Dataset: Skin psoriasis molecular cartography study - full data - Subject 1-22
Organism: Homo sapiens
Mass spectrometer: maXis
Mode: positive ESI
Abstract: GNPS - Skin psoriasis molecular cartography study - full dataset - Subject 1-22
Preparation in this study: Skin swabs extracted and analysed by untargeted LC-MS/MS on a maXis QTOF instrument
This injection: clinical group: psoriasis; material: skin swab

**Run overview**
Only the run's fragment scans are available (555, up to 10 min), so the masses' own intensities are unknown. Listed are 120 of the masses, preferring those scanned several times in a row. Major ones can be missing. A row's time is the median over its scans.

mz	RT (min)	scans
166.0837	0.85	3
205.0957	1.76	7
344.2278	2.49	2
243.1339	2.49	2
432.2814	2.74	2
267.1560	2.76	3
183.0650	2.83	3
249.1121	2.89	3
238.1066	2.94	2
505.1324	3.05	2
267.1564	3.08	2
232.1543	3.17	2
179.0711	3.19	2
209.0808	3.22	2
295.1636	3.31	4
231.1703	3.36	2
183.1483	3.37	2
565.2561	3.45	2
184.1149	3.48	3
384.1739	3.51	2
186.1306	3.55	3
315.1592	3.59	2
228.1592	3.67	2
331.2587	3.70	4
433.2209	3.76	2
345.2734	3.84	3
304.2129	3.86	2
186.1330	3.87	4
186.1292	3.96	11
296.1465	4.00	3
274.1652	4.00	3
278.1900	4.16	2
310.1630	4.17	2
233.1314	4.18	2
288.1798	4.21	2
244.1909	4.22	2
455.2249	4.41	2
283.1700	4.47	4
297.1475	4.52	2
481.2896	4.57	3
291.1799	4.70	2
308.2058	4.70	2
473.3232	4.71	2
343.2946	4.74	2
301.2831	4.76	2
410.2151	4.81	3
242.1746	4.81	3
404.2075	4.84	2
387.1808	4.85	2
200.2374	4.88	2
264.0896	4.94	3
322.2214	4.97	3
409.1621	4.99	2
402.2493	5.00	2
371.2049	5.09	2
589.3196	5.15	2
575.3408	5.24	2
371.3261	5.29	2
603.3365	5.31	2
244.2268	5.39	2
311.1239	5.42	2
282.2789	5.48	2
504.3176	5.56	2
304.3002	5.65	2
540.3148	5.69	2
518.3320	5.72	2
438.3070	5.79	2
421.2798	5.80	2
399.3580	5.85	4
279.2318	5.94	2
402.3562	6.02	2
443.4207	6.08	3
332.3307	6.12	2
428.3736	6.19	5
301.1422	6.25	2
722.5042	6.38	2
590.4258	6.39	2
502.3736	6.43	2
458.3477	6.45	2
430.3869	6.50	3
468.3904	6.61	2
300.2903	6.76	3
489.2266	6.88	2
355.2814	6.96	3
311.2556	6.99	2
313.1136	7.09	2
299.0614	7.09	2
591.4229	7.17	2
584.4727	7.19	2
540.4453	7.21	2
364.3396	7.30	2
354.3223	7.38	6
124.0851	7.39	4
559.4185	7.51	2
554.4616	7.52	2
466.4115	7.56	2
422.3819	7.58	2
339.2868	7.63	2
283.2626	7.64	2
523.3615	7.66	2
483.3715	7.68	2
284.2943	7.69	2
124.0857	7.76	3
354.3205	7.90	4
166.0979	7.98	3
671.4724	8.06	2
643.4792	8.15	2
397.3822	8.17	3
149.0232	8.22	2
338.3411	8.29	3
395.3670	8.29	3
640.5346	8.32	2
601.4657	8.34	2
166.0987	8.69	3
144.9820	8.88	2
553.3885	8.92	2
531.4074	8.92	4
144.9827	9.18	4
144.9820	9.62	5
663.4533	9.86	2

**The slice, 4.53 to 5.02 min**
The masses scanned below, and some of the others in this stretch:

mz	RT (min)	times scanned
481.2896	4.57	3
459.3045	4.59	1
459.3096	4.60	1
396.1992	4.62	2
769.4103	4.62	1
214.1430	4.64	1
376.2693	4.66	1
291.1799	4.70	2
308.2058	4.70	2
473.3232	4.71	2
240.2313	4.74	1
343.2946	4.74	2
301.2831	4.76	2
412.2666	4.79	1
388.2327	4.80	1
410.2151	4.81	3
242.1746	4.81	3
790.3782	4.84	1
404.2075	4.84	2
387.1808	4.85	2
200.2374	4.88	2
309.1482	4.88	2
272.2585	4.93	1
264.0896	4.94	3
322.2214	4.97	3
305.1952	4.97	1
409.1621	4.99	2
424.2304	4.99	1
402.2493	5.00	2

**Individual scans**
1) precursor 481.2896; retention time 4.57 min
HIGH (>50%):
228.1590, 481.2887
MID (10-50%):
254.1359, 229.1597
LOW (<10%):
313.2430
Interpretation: C23H42N2NaO7+; most likely C23H42N2O7 as [M+Na]+. No structure assigned.
Assigned peaks:
  m/z 481.2887 precursor
  m/z 254.1359 C11H21NNaO4+
  m/z 228.1590 C12H22NO3+

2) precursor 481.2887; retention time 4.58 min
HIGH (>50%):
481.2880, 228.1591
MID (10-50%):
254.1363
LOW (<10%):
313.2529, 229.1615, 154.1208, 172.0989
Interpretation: C23H42N2NaO7+; most likely C23H42N2O7 as [M+Na]+. No structure assigned.
Assigned peaks:
  m/z 481.2880 precursor
  m/z 313.2529 C22H33O+
  m/z 254.1363 C11H21NNaO4+
  m/z 228.1591 C12H22NO3+

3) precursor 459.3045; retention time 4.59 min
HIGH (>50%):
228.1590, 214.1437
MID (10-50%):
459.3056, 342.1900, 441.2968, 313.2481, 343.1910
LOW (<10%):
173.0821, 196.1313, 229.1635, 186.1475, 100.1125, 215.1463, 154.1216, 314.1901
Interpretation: Comes out with scan 1, and together they fit one molecule, C23H42N2O7, as [M+Na]+ there and [M+H]+ here. That would make the ion C23H43N2O7+.
Assigned peaks:
  m/z 459.3056 precursor
  m/z 441.2968 C23H41N2O6+ loss of H2O
  m/z 342.1900 C17H28NO6+ loss of C6H15NO
  m/z 313.2481 C17H33N2O3+ loss of C6H10O4
  m/z 228.1590 C12H22NO3+
  m/z 214.1437 C11H20NO3+
  m/z 186.1475 C10H20NO2+
  m/z 100.1125 C6H14N+

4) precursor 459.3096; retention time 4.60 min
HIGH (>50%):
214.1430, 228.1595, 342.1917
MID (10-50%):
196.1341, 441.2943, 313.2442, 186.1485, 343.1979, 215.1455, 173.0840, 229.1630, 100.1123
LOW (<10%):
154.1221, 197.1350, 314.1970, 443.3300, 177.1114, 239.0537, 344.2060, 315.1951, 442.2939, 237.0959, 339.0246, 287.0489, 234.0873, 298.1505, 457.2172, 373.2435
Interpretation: Comes out with scan 1, and the two masses fit one molecule, C23H42N2O7, as [M+Na]+ there and [M+H]+ here. That would make the ion C23H43N2O7+.
Assigned peaks:
  m/z 441.2943 C23H41N2O6+ loss of H2O
  m/z 344.2060 C17H30NO6+ loss of C6H13NO
  m/z 342.1917 C17H28NO6+ loss of C6H15NO
  m/z 315.1951 C20H27O3+
  m/z 314.1970 C16H28NO5+ loss of C7H15NO2
  m/z 239.0537 C11H11O6+
  m/z 237.0959 C9H17O7+
  m/z 228.1595 C12H22NO3+
  m/z 214.1430 C11H20NO3+
  m/z 196.1341 C11H18NO2+
  m/z 186.1485 C10H20NO2+
  m/z 177.1114 C8H17O4+
  m/z 173.0840 C11H11NO+•
  m/z 154.1221 C9H16NO+
  m/z 100.1123 C6H14N+

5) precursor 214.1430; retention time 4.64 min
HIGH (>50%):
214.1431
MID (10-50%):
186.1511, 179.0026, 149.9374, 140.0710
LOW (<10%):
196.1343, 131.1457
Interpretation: Ion formula probably C11H20NO3+.

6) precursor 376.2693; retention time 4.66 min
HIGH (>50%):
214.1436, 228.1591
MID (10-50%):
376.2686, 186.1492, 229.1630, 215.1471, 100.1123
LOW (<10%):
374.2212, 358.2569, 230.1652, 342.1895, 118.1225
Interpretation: Tentative formulas, best first: C19H38NO6+, score 0.89. If right, neutral C19H37NO6, [M+H]+. Under C19H38NO6+: fragment formulas: 358.2569 C19H36NO5+, 228.1591 C12H22NO3+, 214.1436 C11H20NO3+, 186.1492 C10H20NO2+, 100.1123 C6H14N+.

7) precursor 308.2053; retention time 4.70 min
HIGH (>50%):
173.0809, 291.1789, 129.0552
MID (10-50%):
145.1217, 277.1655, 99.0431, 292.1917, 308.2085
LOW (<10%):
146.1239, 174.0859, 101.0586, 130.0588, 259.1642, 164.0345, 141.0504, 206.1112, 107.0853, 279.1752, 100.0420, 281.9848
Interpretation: C14H30NO6+; most likely C14H26O6 as [M+NH4]+. No structure assigned.
Assigned peaks:
  m/z 308.2085 precursor
  m/z 291.1789 C14H27O6+ loss of NH3
  m/z 277.1655 C13H25O6+ loss of CH5N
  m/z 145.1217 C8H17O2+ loss of C6H13NO4
  m/z 129.0552 C6H9O3+
  m/z 101.0586 C5H9O2+
  m/z 99.0431 C5H7O2+
Structure candidates for C14H26O6 [M+NH4]+, most likely first:
  CCCCOCCOCCOC(=O)CCCC(=O)OC (in silico) 12%
  something else 88%

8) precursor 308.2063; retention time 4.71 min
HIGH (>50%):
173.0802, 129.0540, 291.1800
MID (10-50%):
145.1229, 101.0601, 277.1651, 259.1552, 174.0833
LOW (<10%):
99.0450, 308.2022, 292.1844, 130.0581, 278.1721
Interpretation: C14H30NO6+; most likely C14H26O6 as [M+NH4]+. No structure assigned.
Assigned peaks:
  m/z 291.1800 C14H27O6+ loss of NH3
  m/z 277.1651 C13H25O6+ loss of CH5N
  m/z 259.1552 C13H23O5+
  m/z 145.1229 C8H17O2+ loss of C6H13NO4
  m/z 129.0540 C6H9O3+
  m/z 101.0601 C5H9O2+
  m/z 99.0450 C5H7O2+
Structure candidates for C14H26O6 [M+NH4]+, most likely first:
  CCCCOCCOCCOC(=O)CCCC(=O)OC (in silico) 12%
  something else 88%

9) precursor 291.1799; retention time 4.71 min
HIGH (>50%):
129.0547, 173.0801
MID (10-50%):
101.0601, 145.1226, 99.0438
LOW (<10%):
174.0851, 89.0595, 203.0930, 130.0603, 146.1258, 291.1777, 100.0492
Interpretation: Appears at about the same time as scan 7, and together they fit one molecule, C14H26O6, as [M+NH4]+ there and [M+H]+ here. That would make the ion C14H27O6+.
Assigned peaks:
  m/z 291.1777 precursor
  m/z 173.0801 C8H13O4+ loss of C6H14O2
  m/z 145.1226 C8H17O2+ loss of C6H10O4
  m/z 129.0547 C6H9O3+ loss of C8H18O3
  m/z 101.0601 C5H9O2+ loss of C9H18O4
  m/z 99.0438 C5H7O2+ loss of C9H20O4
  m/z 89.0595 C4H9O2+

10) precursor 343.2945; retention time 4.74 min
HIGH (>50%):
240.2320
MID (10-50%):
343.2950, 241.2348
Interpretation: Ion formula C19H39N2O3+; adduct and structure open. Likely class: Carboxylic acids and derivatives.
Assigned peaks:
  m/z 343.2950 precursor
  m/z 240.2320 C15H30NO+ loss of C4H9NO2

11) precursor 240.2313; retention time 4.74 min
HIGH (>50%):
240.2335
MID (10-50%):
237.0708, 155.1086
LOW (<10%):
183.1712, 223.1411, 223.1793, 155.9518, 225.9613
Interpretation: Ion formula probably C15H30NO+. A better scan would help confirm this.

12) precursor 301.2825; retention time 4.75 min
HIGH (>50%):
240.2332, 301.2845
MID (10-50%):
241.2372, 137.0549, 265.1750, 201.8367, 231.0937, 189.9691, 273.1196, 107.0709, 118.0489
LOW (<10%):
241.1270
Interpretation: Ion formula probably C17H37N2O2+. A better scan would help confirm this.

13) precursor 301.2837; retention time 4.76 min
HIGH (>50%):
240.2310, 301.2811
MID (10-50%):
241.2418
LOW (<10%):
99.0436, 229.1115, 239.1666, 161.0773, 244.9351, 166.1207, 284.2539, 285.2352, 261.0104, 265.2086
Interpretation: Tentative formulas, best first: C17H37N2O2+, score 0.39.

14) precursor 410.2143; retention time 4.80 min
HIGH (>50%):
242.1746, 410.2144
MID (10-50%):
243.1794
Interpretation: Ion formula probably C19H33NNaO7+. This ion alone may not settle the call.
Assigned peaks:
  m/z 410.2144 precursor
  m/z 242.1746 C13H24NO3+ loss of C6H9NaO4

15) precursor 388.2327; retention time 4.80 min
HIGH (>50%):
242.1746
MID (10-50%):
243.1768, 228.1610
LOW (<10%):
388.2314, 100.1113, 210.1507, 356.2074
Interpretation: Ion formula probably C19H34NO7+.
Assigned peaks:
  m/z 388.2314 precursor
  m/z 242.1746 C13H24NO3+ loss of C6H10O4
  m/z 228.1610 C12H22NO3+ loss of C7H12O4
  m/z 100.1113 C6H14N+

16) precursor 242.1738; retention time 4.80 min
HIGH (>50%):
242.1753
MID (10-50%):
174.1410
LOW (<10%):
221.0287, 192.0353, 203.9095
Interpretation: Ion formula probably C13H24NO3+. A better scan would help confirm this.

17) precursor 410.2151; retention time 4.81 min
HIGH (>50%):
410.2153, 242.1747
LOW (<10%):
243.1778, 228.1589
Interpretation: Ion formula probably C19H33NNaO7+. This ion alone may not settle the call.
Assigned peaks:
  m/z 410.2153 precursor
  m/z 242.1747 C13H24NO3+ loss of C6H9NaO4
  m/z 228.1589 C12H22NO3+ loss of C7H11NaO4

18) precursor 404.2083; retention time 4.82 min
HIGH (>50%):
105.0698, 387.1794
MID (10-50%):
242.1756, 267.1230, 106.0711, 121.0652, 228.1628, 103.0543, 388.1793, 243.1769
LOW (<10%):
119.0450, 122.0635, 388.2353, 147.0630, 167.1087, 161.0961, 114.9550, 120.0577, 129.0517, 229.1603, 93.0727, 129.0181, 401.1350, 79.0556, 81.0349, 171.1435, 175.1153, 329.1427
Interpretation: Ion formula C22H30NO6+; adduct and structure open.
Assigned peaks:
  m/z 387.1794 C22H27O6+ loss of NH3
  m/z 267.1230 C14H19O5+ loss of C8H11NO
  m/z 242.1756 C13H24NO3+ loss of C9H6O3
  m/z 161.0961 C11H13O+
  m/z 129.0181 C5H5O4+
  m/z 121.0652 C8H9O+
  m/z 105.0698 C8H9+
  m/z 103.0543 C8H7+

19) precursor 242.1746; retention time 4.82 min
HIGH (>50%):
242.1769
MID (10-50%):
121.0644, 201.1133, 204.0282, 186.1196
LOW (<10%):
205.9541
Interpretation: Ion formula probably C13H24NO3+.

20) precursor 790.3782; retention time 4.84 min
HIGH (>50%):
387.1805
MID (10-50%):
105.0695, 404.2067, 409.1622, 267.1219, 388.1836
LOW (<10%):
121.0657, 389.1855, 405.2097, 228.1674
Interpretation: Ion formula probably C44H56NO12+. This ion alone may not settle the call.
Assigned peaks:
  m/z 409.1622 C24H25O6+
  m/z 404.2067 C22H30NO6+
  m/z 387.1805 C22H27O6+
  m/z 267.1219 C14H19O5+
  m/z 121.0657 C8H9O+
  m/z 105.0695 C8H9+

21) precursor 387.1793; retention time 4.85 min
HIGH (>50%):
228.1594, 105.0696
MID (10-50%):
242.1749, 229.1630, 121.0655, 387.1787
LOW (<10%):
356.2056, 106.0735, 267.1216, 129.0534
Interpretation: C22H27O6+; most likely C22H26O6 as [M+H]+. No structure assigned. Much of the strong signal is not assigned to this ion.

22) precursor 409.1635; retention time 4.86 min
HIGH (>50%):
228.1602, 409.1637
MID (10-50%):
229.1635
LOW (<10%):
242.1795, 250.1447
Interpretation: Ion formula probably C22H26NaO6+. This ion alone may not settle the call. Much of the strong signal is not assigned to this ion.

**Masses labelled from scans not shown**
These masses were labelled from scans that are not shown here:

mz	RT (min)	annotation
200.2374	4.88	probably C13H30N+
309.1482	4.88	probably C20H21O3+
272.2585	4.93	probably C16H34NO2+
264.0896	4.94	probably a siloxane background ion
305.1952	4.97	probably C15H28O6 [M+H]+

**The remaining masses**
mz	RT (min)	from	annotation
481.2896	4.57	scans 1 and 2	probably C23H42N2O7 [M+Na]+
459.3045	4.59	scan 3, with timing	probably [M+H]+ of the molecule that gives 481.2896 (C23H42N2O7)
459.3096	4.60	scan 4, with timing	probably [M+H]+ of the molecule that gives 481.2896 (C23H42N2O7)
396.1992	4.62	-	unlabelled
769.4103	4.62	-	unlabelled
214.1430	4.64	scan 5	tentatively C11H20NO3+
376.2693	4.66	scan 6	unlabelled
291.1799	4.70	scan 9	probably C14H26O6 [M+H]+
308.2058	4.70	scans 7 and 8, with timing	probably [M+NH4]+ of the molecule that gives 291.1799 (C14H26O6)
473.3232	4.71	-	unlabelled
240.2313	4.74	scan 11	tentatively C15H30NO+
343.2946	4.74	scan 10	C19H39N2O3+
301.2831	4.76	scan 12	tentatively C17H37N2O2+
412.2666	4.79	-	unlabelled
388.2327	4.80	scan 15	tentatively C19H34NO7+
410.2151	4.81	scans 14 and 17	tentatively C19H33NNaO7+
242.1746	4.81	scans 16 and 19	tentatively C13H24NO3+
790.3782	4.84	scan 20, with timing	probably [2M+NH4]+ of the molecule that gives 387.1808 (C22H26O6)
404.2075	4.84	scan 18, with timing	probably [M+NH4]+ of the molecule that gives 387.1808 (C22H26O6)
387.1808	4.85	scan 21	probably C22H26O6 [M+H]+ (the spectrum may be mixed)
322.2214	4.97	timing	probably [M+NH4]+ of the molecule that gives 305.1952 (C15H28O6)
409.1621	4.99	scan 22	tentatively C22H26NaO6+ (the spectrum may be mixed)
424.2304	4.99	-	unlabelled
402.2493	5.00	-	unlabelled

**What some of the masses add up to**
- At 4.57 min, 3 masses probably come from one molecule, C23H42N2O7: 481.2896 [M+Na]+, 459.3045 [M+H]+ and 459.3096 [M+H]+.
- At 4.70 min, 2 masses probably come from one molecule, C14H26O6: 291.1799 [M+H]+ and 308.2058 [M+NH4]+.
- At 4.85 min, 3 masses probably come from one molecule, C22H26O6: 387.1808 [M+H]+, 404.2075 [M+NH4]+ and 790.3782 [2M+NH4]+.
- At 4.97 min, 2 masses probably come from one molecule, C15H28O6: 305.1952 [M+H]+ and 322.2214 [M+NH4]+.